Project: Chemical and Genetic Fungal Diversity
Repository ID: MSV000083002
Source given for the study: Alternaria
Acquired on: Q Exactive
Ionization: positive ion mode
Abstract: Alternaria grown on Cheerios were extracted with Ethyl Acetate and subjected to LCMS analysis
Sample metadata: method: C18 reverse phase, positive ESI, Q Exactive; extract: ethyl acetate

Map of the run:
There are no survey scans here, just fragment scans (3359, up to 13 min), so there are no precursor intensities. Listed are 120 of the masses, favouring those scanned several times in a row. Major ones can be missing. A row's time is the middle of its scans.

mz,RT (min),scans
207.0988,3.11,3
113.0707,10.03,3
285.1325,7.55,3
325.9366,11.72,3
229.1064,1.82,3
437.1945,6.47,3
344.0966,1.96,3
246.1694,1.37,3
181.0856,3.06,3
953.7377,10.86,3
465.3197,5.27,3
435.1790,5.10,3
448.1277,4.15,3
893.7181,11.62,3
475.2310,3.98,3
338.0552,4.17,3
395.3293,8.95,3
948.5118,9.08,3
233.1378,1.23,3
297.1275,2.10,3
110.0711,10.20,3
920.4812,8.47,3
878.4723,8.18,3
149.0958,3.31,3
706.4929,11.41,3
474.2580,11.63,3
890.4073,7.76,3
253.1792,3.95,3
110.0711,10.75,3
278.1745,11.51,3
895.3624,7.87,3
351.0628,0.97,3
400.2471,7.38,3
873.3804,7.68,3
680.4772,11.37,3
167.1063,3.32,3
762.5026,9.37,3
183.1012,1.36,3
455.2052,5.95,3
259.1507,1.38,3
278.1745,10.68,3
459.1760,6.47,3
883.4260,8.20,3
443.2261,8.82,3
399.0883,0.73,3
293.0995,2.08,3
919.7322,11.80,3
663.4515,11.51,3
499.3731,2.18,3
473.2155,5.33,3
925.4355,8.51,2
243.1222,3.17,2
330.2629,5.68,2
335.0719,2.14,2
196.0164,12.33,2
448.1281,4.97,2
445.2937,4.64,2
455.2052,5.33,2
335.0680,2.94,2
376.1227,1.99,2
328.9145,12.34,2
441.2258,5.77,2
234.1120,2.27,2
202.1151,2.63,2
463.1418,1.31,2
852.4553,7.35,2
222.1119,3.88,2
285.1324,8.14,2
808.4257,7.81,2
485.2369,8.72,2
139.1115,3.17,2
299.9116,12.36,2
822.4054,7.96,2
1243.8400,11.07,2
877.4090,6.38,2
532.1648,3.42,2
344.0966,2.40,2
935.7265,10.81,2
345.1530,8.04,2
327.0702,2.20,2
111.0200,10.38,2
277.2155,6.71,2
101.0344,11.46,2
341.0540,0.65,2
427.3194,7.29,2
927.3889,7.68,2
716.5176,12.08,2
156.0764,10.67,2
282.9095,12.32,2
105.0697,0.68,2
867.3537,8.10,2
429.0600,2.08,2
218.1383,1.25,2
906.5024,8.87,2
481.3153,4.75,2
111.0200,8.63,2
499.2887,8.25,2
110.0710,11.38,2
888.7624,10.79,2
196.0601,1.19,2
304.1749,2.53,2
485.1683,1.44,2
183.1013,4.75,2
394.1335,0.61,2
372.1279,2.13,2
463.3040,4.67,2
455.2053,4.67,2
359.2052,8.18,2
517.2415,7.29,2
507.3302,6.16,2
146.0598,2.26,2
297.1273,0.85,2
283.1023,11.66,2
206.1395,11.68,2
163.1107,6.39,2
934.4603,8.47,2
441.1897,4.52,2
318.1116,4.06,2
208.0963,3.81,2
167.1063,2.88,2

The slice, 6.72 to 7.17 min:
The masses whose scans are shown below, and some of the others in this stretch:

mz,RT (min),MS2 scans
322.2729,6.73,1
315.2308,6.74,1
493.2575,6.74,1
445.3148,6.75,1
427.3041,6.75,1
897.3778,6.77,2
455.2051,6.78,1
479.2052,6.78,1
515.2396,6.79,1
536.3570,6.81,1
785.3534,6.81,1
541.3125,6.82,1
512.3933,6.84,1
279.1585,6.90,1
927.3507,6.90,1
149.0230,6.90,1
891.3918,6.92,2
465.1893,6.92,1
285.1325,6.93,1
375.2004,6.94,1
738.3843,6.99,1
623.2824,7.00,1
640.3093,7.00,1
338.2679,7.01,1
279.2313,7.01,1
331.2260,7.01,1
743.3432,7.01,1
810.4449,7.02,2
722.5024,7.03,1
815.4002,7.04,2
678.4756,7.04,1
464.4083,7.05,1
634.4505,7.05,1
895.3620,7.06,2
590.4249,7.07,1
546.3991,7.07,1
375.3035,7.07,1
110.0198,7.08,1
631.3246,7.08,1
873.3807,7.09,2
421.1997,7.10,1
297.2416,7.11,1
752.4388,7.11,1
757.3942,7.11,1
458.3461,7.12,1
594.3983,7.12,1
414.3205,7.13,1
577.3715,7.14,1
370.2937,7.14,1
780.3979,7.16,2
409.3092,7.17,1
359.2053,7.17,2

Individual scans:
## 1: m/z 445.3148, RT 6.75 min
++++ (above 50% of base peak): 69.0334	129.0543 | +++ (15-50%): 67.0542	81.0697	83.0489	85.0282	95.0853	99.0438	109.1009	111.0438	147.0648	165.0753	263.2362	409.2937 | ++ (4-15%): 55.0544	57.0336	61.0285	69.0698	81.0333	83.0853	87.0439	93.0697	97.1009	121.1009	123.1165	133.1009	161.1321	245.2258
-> Tentatively the lipid FA 18:2 ester of mannitol (C24H44O7, [M+H]+). Confidence 0.51.
Assigned peaks: m/z 55.0544 C4H7+ | m/z 57.0336 C3H5O+ | m/z 61.0285 C2H5O2+ | m/z 67.0542 C5H7+ | m/z 69.0334 C4H5O+ | m/z 69.0698 C5H9+ | m/z 81.0333 C5H5O+ | m/z 81.0697 C6H9+ | m/z 83.0489 C5H7O+ | m/z 83.0853 C6H11+ | m/z 85.0282 C4H5O2+ | m/z 87.0439 C4H7O2+ | m/z 93.0697 C7H9+ | m/z 95.0853 C7H11+ | m/z 97.1009 C7H13+ | m/z 99.0438 C5H7O2+ | m/z 109.1009 C8H13+ | m/z 111.0438 C6H7O2+ | m/z 121.1009 C9H13+ | m/z 123.1165 C9H15+ | m/z 129.0543 C6H9O3+ | m/z 133.1009 C10H13+ | m/z 147.0648 C6H11O4+ | m/z 161.1321 C12H17+ | m/z 165.0753 C6H13O5+ | m/z 263.2362 C18H31O+ | m/z 409.2937 C24H41O5+

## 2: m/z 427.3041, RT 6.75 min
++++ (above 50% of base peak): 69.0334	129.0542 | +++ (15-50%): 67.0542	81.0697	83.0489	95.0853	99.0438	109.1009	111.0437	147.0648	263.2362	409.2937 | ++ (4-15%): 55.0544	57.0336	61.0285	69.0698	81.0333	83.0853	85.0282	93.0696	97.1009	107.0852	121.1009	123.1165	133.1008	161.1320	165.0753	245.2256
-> Appears at about the same time as scan 1, and together they fit one molecule, C24H44O7, as [M+H]+ there and [M+H-H2O]+ here. That would make the ion C24H43O6+.
Assigned peaks: m/z 55.0544 C4H7+ | m/z 57.0336 C3H5O+ | m/z 61.0285 C2H5O2+ | m/z 67.0542 C5H7+ | m/z 69.0334 C4H5O+ | m/z 69.0698 C5H9+ | m/z 81.0333 C5H5O+ | m/z 81.0697 C6H9+ | m/z 83.0489 C5H7O+ | m/z 83.0853 C6H11+ | m/z 85.0282 C4H5O2+ | m/z 93.0696 C7H9+ | m/z 95.0853 C7H11+ | m/z 97.1009 C7H13+ | m/z 99.0438 C5H7O2+ | m/z 107.0852 C8H11+ | m/z 109.1009 C8H13+ | m/z 111.0437 C6H7O2+ | m/z 121.1009 C9H13+ | m/z 123.1165 C9H15+ | m/z 129.0542 C6H9O3+ | m/z 133.1008 C10H13+ | m/z 147.0648 C6H11O4+ | m/z 161.1320 C12H17+ | m/z 165.0753 C6H13O5+ | m/z 245.2256 C18H29+ | m/z 263.2362 C18H31O+ | m/z 409.2937 C24H41O5+
Possible structures (probability): 0.09 CCCCCC=CCC=CCCCCCCCC(=O)OC(CO)C1OCC(O)C1O as [M+H]+ | 0.04 CCCCCCC(O)CC=CCCCCCCCC(=O)OC(CO)C1OCC(O)C1O as [M+H-H2O]+ | 0.87 other

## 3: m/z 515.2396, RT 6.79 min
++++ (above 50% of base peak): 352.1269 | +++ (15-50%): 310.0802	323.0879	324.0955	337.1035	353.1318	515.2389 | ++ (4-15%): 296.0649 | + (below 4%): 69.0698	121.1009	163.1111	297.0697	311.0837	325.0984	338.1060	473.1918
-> Best ion formula, uncertain: C30H36NaO6+. A better scan would help confirm this. Confidence 0.89.
Assigned peaks: m/z 310.0802 C16H15NaO5+• | m/z 323.0879 C17H16NaO5+ | m/z 324.0955 C17H17NaO5+• | m/z 337.1035 C18H18NaO5+ | m/z 352.1269 C19H21NaO5+• | m/z 515.2389 precursor

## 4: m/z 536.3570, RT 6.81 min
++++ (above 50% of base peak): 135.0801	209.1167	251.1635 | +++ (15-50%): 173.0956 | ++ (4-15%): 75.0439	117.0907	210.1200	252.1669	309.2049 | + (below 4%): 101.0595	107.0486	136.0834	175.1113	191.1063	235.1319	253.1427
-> C30H50NO7+; most likely C30H46O7 as [M+NH4]+. No structure assigned. Confidence 0.97. Likely class: Benzene and substituted derivatives.
Assigned peaks: m/z 75.0439 C3H7O2+ | m/z 117.0907 C6H13O2+ | m/z 135.0801 C9H11O+ | m/z 173.0956 C12H13O+ | m/z 209.1167 C12H17O3+ | m/z 251.1635 C15H23O3+ | m/z 309.2049 C18H29O4+

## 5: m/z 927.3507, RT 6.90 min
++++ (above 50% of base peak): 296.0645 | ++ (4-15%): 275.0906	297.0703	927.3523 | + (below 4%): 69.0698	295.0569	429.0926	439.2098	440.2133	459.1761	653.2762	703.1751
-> Best ion formula, uncertain: C44H55N4O18+.

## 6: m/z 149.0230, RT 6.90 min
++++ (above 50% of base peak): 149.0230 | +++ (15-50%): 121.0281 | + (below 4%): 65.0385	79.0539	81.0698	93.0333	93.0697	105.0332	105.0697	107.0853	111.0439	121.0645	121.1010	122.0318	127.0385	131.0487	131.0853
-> Ion formula C8H5O3+; adduct and structure open. Possibly formed in the source. Confidence 1.00.
Assigned peaks: m/z 65.0385 C5H5+ | m/z 93.0333 C6H5O+ | m/z 105.0332 C7H5O+ | m/z 121.0281 C7H5O2+ | m/z 149.0230 precursor

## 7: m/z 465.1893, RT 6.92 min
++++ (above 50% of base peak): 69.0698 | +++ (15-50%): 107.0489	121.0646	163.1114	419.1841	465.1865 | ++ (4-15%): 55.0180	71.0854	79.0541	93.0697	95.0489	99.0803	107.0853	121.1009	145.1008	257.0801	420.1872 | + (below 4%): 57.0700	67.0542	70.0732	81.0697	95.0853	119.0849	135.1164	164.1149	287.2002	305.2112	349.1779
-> Best ion formula, uncertain: C27H29O7+. Confidence 0.79.
Assigned peaks: m/z 55.0180 C3H3O+ | m/z 69.0698 C5H9+ | m/z 71.0854 C5H11+ | m/z 79.0541 C6H7+ | m/z 93.0697 C7H9+ | m/z 95.0489 C6H7O+ | m/z 99.0803 C6H11O+ | m/z 107.0489 C7H7O+ | m/z 107.0853 C8H11+ | m/z 121.0646 C8H9O+ | m/z 121.1009 C9H13+ | m/z 145.1008 C11H13+ | m/z 163.1114 C11H15O+ | m/z 257.0801 C15H13O4+ | m/z 419.1841 C26H27O5+ | m/z 465.1865 precursor

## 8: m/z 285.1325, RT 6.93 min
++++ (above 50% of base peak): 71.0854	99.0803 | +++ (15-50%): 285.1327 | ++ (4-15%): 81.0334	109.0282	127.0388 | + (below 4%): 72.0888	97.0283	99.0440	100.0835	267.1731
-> Best ion formula, uncertain: C14H21O6+. Confidence 0.82.
Assigned peaks: m/z 71.0854 C5H11+ | m/z 81.0334 C5H5O+ | m/z 99.0803 C6H11O+ | m/z 109.0282 C6H5O2+ | m/z 127.0388 C6H7O3+ | m/z 285.1327 precursor

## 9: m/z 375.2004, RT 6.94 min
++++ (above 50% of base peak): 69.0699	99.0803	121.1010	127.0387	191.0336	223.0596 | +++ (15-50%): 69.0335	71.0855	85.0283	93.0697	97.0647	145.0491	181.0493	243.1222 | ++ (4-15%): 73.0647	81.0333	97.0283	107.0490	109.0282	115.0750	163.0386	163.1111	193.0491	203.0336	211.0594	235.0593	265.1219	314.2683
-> Ion formula C18H31O8+; adduct and structure open. Confidence 0.93.
Assigned peaks: m/z 69.0335 C4H5O+ | m/z 69.0699 C5H9+ | m/z 71.0855 C5H11+ | m/z 73.0647 C4H9O+ | m/z 81.0333 C5H5O+ | m/z 85.0283 C4H5O2+ | m/z 93.0697 C7H9+ | m/z 97.0283 C5H5O2+ | m/z 97.0647 C6H9O+ | m/z 99.0803 C6H11O+ | m/z 107.0490 C7H7O+ | m/z 109.0282 C6H5O2+ | m/z 115.0750 C6H11O2+ | m/z 121.1010 C9H13+ | m/z 127.0387 C6H7O3+ | m/z 145.0491 C6H9O4+ | m/z 163.0386 C9H7O3+ | m/z 163.1111 C11H15O+ | m/z 181.0493 C9H9O4+ | m/z 191.0336 C10H7O4+ | m/z 193.0491 C10H9O4+ | m/z 203.0336 C11H7O4+ | m/z 243.1222 C12H19O5+

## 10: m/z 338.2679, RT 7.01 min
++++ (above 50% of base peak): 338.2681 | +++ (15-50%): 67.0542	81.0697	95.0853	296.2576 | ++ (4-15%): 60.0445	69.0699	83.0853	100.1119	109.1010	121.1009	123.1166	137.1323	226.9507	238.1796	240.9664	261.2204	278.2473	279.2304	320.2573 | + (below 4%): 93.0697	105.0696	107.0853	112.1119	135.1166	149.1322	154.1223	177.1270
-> Ion formula C20H36NO3+; adduct and structure open. Confidence 1.00.
Assigned peaks: m/z 60.0445 C2H6NO+ | m/z 67.0542 C5H7+ | m/z 69.0699 C5H9+ | m/z 81.0697 C6H9+ | m/z 83.0853 C6H11+ | m/z 93.0697 C7H9+ | m/z 95.0853 C7H11+ | m/z 100.1119 C6H14N+ | m/z 105.0696 C8H9+ | m/z 107.0853 C8H11+ | m/z 109.1010 C8H13+ | m/z 112.1119 C7H14N+ | m/z 121.1009 C9H13+ | m/z 123.1166 C9H15+ | m/z 135.1166 C10H15+ | m/z 137.1323 C10H17+ | m/z 149.1322 C11H17+ | m/z 154.1223 C9H16NO+ | m/z 177.1270 C12H17O+ | m/z 238.1796 C14H24NO2+ | m/z 261.2204 C18H29O+ | m/z 278.2473 C18H32NO+ | m/z 279.2304 C18H31O2+ | m/z 296.2576 C18H34NO2+ | m/z 320.2573 C20H34NO2+ | m/z 338.2681 precursor

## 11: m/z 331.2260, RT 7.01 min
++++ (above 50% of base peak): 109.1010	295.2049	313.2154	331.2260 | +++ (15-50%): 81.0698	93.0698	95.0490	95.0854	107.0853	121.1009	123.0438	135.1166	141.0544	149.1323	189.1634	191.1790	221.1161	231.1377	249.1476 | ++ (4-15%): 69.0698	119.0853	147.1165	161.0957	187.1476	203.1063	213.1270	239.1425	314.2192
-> Ion formula C21H31O3+; adduct and structure open. Confidence 1.00.
Assigned peaks: m/z 69.0698 C5H9+ | m/z 81.0698 C6H9+ | m/z 93.0698 C7H9+ | m/z 95.0490 C6H7O+ | m/z 95.0854 C7H11+ | m/z 107.0853 C8H11+ | m/z 109.1010 C8H13+ | m/z 119.0853 C9H11+ | m/z 121.1009 C9H13+ | m/z 123.0438 C7H7O2+ | m/z 135.1166 C10H15+ | m/z 141.0544 C7H9O3+ | m/z 147.1165 C11H15+ | m/z 149.1323 C11H17+ | m/z 161.0957 C11H13O+ | m/z 187.1476 C14H19+ | m/z 189.1634 C14H21+ | m/z 191.1790 C14H23+ | m/z 203.1063 C13H15O2+ | m/z 213.1270 C15H17O+ | m/z 221.1161 C13H17O3+ | m/z 231.1377 C15H19O2+ | m/z 249.1476 C15H21O3+ | m/z 295.2049 C21H27O+ | m/z 313.2154 C21H29O2+ | m/z 331.2260 precursor

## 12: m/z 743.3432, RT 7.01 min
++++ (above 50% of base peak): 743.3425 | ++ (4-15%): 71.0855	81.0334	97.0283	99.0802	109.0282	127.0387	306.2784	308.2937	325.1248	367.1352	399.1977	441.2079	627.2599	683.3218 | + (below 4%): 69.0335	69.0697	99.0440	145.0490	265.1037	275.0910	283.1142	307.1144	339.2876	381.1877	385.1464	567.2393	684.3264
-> C34H56NaO16+; most likely C34H56O16 as [M+Na]+. No structure assigned. Confidence 0.92. Likely class: Saccharolipids.
Assigned peaks: m/z 69.0335 C4H5O+ | m/z 69.0697 C5H9+ | m/z 71.0855 C5H11+ | m/z 81.0334 C5H5O+ | m/z 97.0283 C5H5O2+ | m/z 99.0440 C5H7O2+ | m/z 99.0802 C6H11O+ | m/z 109.0282 C6H5O2+ | m/z 127.0387 C6H7O3+ | m/z 145.0490 C6H9O4+ | m/z 265.1037 C12H18NaO5+ | m/z 275.0910 C15H15O5+ | m/z 283.1142 C12H20NaO6+ | m/z 307.1144 C14H20NaO6+ | m/z 325.1248 C14H22NaO7+ | m/z 339.2876 C21H39O3+ | m/z 367.1352 C16H24NaO8+ | m/z 381.1877 C18H30NaO7+ | m/z 385.1464 C16H26NaO9+ | m/z 399.1977 C18H32NaO8+ | m/z 441.2079 C20H34NaO9+ | m/z 567.2393 C26H40NaO12+ | m/z 627.2599 C28H44NaO14+ | m/z 683.3218 C32H52NaO14+ | m/z 743.3425 precursor

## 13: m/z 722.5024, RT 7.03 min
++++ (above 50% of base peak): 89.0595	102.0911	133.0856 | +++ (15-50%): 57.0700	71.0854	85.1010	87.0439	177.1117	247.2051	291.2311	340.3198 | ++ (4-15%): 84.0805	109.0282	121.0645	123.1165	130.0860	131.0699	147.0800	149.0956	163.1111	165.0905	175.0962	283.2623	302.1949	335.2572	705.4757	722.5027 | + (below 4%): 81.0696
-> Ion formula C37H72NO12+; adduct and structure open. Confidence 0.98.
Assigned peaks: m/z 57.0700 C4H9+ | m/z 71.0854 C5H11+ | m/z 85.1010 C6H13+ | m/z 87.0439 C4H7O2+ | m/z 89.0595 C4H9O2+ | m/z 109.0282 C6H5O2+ | m/z 121.0645 C8H9O+ | m/z 123.1165 C9H15+ | m/z 131.0699 C6H11O3+ | m/z 133.0856 C6H13O3+ | m/z 147.0800 C10H11O+ | m/z 149.0956 C10H13O+ | m/z 163.1111 C11H15O+ | m/z 165.0905 C10H13O2+ | m/z 175.0962 C8H15O4+ | m/z 177.1117 C8H17O4+ | m/z 247.2051 C17H27O+ | m/z 283.2623 C18H35O2+ | m/z 291.2311 C19H31O2+ | m/z 302.1949 C15H28NO5+ | m/z 335.2572 C21H35O3+ | m/z 340.3198 C21H42NO2+ | m/z 705.4757 C37H69O12+ | m/z 722.5027 precursor

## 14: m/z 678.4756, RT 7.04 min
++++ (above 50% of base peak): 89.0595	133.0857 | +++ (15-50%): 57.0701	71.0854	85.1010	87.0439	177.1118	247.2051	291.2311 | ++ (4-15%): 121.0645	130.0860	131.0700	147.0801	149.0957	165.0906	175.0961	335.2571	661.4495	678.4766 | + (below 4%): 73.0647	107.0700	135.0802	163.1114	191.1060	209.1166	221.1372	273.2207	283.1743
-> Ion formula C35H68NO11+; adduct and structure open. Confidence 0.99.
Assigned peaks: m/z 57.0701 C4H9+ | m/z 71.0854 C5H11+ | m/z 85.1010 C6H13+ | m/z 87.0439 C4H7O2+ | m/z 89.0595 C4H9O2+ | m/z 121.0645 C8H9O+ | m/z 131.0700 C6H11O3+ | m/z 133.0857 C6H13O3+ | m/z 147.0801 C10H11O+ | m/z 149.0957 C10H13O+ | m/z 165.0906 C10H13O2+ | m/z 175.0961 C8H15O4+ | m/z 177.1118 C8H17O4+ | m/z 247.2051 C17H27O+ | m/z 291.2311 C19H31O2+ | m/z 335.2571 C21H35O3+ | m/z 661.4495 C35H65O11+ | m/z 678.4766 precursor

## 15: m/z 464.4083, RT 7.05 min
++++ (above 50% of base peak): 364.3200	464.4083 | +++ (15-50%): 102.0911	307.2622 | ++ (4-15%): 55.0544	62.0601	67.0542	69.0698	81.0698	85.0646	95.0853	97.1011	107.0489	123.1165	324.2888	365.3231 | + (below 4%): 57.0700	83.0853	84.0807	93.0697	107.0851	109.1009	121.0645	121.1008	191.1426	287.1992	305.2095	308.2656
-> Best ion formula, uncertain: C29H54NO3+. Confidence 0.82. Likely class: Fatty Acyls.
Assigned peaks: m/z 55.0544 C4H7+ | m/z 57.0700 C4H9+ | m/z 62.0601 C2H8NO+ | m/z 67.0542 C5H7+ | m/z 69.0698 C5H9+ | m/z 81.0698 C6H9+ | m/z 83.0853 C6H11+ | m/z 84.0807 C5H10N+ | m/z 85.0646 C5H9O+ | m/z 93.0697 C7H9+ | m/z 95.0853 C7H11+ | m/z 97.1011 C7H13+ | m/z 102.0911 C5H12NO+ | m/z 107.0489 C7H7O+ | m/z 109.1009 C8H13+ | m/z 121.0645 C8H9O+ | m/z 123.1165 C9H15+ | m/z 191.1426 C13H19O+ | m/z 307.2622 C20H35O2+ | m/z 324.2888 C20H38NO2+ | m/z 364.3200 C23H42NO2+ | m/z 464.4083 precursor

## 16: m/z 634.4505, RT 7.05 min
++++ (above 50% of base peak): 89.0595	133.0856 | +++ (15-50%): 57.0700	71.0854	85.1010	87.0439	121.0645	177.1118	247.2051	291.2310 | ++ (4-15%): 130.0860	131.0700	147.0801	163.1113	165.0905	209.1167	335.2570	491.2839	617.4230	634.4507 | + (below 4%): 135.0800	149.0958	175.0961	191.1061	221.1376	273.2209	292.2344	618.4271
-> Ion formula C33H64NO10+; adduct and structure open. Confidence 1.00.
Assigned peaks: m/z 57.0700 C4H9+ | m/z 71.0854 C5H11+ | m/z 85.1010 C6H13+ | m/z 87.0439 C4H7O2+ | m/z 89.0595 C4H9O2+ | m/z 121.0645 C8H9O+ | m/z 131.0700 C6H11O3+ | m/z 133.0856 C6H13O3+ | m/z 147.0801 C10H11O+ | m/z 163.1113 C11H15O+ | m/z 165.0905 C10H13O2+ | m/z 177.1118 C8H17O4+ | m/z 209.1167 C12H17O3+ | m/z 247.2051 C17H27O+ | m/z 291.2310 C19H31O2+ | m/z 335.2570 C21H35O3+ | m/z 491.2839 C24H43O10+ | m/z 617.4230 C33H61O10+ | m/z 634.4507 precursor

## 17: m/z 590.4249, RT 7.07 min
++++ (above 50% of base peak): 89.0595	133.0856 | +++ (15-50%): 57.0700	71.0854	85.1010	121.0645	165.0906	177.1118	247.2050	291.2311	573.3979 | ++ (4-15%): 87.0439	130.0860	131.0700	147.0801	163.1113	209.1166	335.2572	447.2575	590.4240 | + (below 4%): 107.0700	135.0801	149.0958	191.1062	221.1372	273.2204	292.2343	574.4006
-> Ion formula C31H60NO9+; adduct and structure open. Confidence 1.00. Likely class: Phenol ethers.
Assigned peaks: m/z 57.0700 C4H9+ | m/z 71.0854 C5H11+ | m/z 85.1010 C6H13+ | m/z 87.0439 C4H7O2+ | m/z 121.0645 C8H9O+ | m/z 131.0700 C6H11O3+ | m/z 147.0801 C10H11O+ | m/z 163.1113 C11H15O+ | m/z 165.0906 C10H13O2+ | m/z 209.1166 C12H17O3+ | m/z 247.2050 C17H27O+ | m/z 291.2311 C19H31O2+ | m/z 447.2575 C22H39O9+ | m/z 573.3979 C31H57O9+ | m/z 590.4240 precursor

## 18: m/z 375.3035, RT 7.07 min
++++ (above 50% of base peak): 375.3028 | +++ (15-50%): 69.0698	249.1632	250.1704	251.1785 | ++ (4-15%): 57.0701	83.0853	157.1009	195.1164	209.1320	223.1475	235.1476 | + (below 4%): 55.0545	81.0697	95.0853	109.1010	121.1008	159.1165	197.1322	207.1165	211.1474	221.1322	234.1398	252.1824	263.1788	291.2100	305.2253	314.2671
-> Ion formula C28H39+; adduct and structure open. Confidence 1.00.
Assigned peaks: m/z 55.0545 C4H7+ | m/z 57.0701 C4H9+ | m/z 69.0698 C5H9+ | m/z 81.0697 C6H9+ | m/z 83.0853 C6H11+ | m/z 95.0853 C7H11+ | m/z 109.1010 C8H13+ | m/z 121.1008 C9H13+ | m/z 157.1009 C12H13+ | m/z 159.1165 C12H15+ | m/z 195.1164 C15H15+ | m/z 197.1322 C15H17+ | m/z 207.1165 C16H15+ | m/z 209.1320 C16H17+ | m/z 211.1474 C16H19+ | m/z 221.1322 C17H17+ | m/z 223.1475 C17H19+ | m/z 235.1476 C18H19+ | m/z 249.1632 C19H21+ | m/z 250.1704 C19H22+• | m/z 251.1785 C19H23+ | m/z 263.1788 C20H23+ | m/z 291.2100 C22H27+ | m/z 305.2253 C23H29+ | m/z 375.3028 precursor

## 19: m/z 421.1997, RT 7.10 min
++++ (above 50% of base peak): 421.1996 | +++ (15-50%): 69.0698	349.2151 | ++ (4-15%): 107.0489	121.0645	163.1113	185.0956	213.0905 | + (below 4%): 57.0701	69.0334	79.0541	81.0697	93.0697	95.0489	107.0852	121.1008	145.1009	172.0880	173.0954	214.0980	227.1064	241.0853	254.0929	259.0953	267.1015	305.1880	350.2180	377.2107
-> C26H29O5+; most likely C26H28O5 as [M+H]+. No structure assigned. Confidence 0.93.
Assigned peaks: m/z 57.0701 C4H9+ | m/z 69.0334 C4H5O+ | m/z 69.0698 C5H9+ | m/z 79.0541 C6H7+ | m/z 81.0697 C6H9+ | m/z 93.0697 C7H9+ | m/z 95.0489 C6H7O+ | m/z 107.0489 C7H7O+ | m/z 107.0852 C8H11+ | m/z 121.0645 C8H9O+ | m/z 121.1008 C9H13+ | m/z 145.1009 C11H13+ | m/z 163.1113 C11H15O+ | m/z 172.0880 C12H12O+• | m/z 173.0954 C12H13O+ | m/z 185.0956 C13H13O+ | m/z 213.0905 C14H13O2+ | m/z 227.1064 C15H15O2+ | m/z 241.0853 C15H13O3+ | m/z 259.0953 C15H15O4+ | m/z 267.1015 C17H15O3+ | m/z 349.2151 C24H29O2+ | m/z 377.2107 C25H29O3+ | m/z 421.1996 precursor

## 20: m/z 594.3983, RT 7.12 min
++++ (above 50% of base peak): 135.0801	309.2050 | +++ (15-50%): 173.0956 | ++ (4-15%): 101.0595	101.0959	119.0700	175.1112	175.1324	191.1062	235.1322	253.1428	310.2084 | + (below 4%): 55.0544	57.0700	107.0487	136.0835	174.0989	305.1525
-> C33H56NO8+; most likely C33H52O8 as [M+NH4]+. No structure assigned. Confidence 0.99.
Assigned peaks: m/z 101.0595 C5H9O2+ | m/z 101.0959 C6H13O+ | m/z 119.0700 C5H11O3+ | m/z 135.0801 C9H11O+ | m/z 173.0956 C12H13O+ | m/z 175.1112 C12H15O+ | m/z 175.1324 C9H19O3+ | m/z 191.1062 C12H15O2+ | m/z 235.1322 C14H19O3+ | m/z 253.1428 C14H21O4+ | m/z 309.2050 C18H29O4+
Possible structures for C33H52O8 [M+NH4]+ (probability): 0.21 CCCCOCCOCC(O)COc1ccc(C(C)(C)c2ccc(OCC(O)COCCOCCCC)cc2)cc1 (in silico) | 0.79 other

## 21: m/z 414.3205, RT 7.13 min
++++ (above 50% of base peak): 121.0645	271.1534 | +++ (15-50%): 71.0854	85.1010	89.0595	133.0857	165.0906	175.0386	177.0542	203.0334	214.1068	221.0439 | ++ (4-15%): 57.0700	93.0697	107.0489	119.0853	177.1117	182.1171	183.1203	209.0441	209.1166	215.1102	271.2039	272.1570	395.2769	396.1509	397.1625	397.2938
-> C23H44NO5+; most likely C23H40O5 as [M+NH4]+. No structure assigned. Confidence 1.00.
Assigned peaks: m/z 57.0700 C4H9+ | m/z 71.0854 C5H11+ | m/z 85.1010 C6H13+ | m/z 93.0697 C7H9+ | m/z 107.0489 C7H7O+ | m/z 119.0853 C9H11+ | m/z 121.0645 C8H9O+ | m/z 165.0906 C10H13O2+ | m/z 177.0542 C10H9O3+ | m/z 182.1171 C10H16NO2+ | m/z 209.1166 C12H17O3+ | m/z 214.1068 C10H16NO4+ | m/z 271.1534 C14H23O5+ | m/z 397.2938 C23H41O5+

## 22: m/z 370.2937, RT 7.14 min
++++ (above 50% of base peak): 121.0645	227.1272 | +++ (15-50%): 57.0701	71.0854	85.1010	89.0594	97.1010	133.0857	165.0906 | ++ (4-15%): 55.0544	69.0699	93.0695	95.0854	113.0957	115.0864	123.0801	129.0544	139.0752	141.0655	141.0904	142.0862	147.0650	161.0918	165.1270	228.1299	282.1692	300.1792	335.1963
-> Ion formula C21H40NO4+; adduct and structure open. Confidence 0.99.
Assigned peaks: m/z 55.0544 C4H7+ | m/z 57.0701 C4H9+ | m/z 69.0699 C5H9+ | m/z 71.0854 C5H11+ | m/z 85.1010 C6H13+ | m/z 93.0695 C7H9+ | m/z 95.0854 C7H11+ | m/z 97.1010 C7H13+ | m/z 113.0957 C7H13O+ | m/z 121.0645 C8H9O+ | m/z 123.0801 C8H11O+ | m/z 129.0544 C6H9O3+ | m/z 139.0752 C8H11O2+ | m/z 141.0904 C8H13O2+ | m/z 147.0650 C6H11O4+ | m/z 165.0906 C10H13O2+ | m/z 165.1270 C11H17O+ | m/z 227.1272 C12H19O4+

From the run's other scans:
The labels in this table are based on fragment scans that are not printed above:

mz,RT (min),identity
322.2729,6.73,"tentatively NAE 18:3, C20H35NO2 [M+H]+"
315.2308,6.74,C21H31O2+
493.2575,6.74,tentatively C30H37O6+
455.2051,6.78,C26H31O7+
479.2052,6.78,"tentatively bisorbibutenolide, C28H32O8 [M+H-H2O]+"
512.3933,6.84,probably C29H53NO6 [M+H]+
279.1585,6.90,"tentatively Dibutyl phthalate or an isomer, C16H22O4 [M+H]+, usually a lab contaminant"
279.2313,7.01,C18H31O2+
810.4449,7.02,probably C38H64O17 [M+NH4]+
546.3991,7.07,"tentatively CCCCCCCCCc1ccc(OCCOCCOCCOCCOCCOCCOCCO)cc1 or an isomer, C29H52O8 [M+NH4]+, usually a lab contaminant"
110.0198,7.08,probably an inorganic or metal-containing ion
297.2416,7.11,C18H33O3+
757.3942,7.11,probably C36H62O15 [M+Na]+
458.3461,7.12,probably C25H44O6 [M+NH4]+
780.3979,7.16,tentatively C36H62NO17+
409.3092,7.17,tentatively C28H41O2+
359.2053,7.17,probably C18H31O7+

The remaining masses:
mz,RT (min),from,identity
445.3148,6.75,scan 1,"tentatively FA 18:2 ester of mannitol, C24H44O7 [M+H]+"
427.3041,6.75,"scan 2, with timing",probably [M+H-H2O]+ of the molecule that gives 445.3148 (tentatively FA 18:2 ester of mannitol)
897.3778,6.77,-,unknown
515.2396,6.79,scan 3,tentatively C30H36NaO6+
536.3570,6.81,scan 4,probably C30H46O7 [M+NH4]+
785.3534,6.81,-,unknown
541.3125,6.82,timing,probably [M+Na]+ of the molecule that gives 536.3570 (C30H46O7)
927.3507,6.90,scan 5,tentatively C44H55N4O18+
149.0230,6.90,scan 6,C8H5O3+
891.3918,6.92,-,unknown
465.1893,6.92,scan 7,tentatively C27H29O7+
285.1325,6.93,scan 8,tentatively C14H21O6+
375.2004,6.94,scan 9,C18H31O8+
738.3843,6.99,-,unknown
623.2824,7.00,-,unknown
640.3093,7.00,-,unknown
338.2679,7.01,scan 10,C20H36NO3+
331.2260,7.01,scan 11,C21H31O3+
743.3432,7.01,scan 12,probably C34H56O16 [M+Na]+
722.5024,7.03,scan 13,C37H72NO12+
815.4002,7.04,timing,probably [M+Na]+ of the molecule that gives 810.4449 (C38H64O17)
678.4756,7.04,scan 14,"C35H68NO11+, in a PEG-type series, so probably a contaminant"
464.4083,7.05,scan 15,tentatively C29H54NO3+
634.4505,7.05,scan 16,"C33H64NO10+, in a PEG-type series, so probably a contaminant"
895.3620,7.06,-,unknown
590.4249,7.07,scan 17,"C31H60NO9+, in a PEG-type series, so probably a contaminant"
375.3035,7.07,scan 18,C28H39+
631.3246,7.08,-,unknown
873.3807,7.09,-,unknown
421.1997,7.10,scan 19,probably C26H28O5 [M+H]+
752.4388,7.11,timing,probably [M+NH4]+ of the molecule that gives 757.3942 (C36H62O15)
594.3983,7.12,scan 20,probably C33H52O8 [M+NH4]+
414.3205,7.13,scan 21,probably C23H40O5 [M+NH4]+
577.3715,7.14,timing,probably [M+H]+ of the molecule that gives 594.3983 (C33H52O8)
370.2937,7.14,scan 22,C21H40NO4+

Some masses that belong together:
- At 6.75 min, 2 masses probably come from one molecule, tentatively FA 18:2 ester of mannitol (C24H44O7): 445.3148 [M+H]+ and 427.3041 [M+H-H2O]+.
- At 6.81 min, 2 masses probably come from one molecule, C30H46O7: 536.3570 [M+NH4]+ and 541.3125 [M+Na]+.
- At 7.02 min, 2 masses probably come from one molecule, C38H64O17: 810.4449 [M+NH4]+ and 815.4002 [M+Na]+.
- At 7.11 min, 2 masses probably come from one molecule, C36H62O15: 757.3942 [M+Na]+ and 752.4388 [M+NH4]+.
- At 7.12 min, 2 masses probably come from one molecule, C33H52O8: 594.3983 [M+NH4]+ and 577.3715 [M+H]+.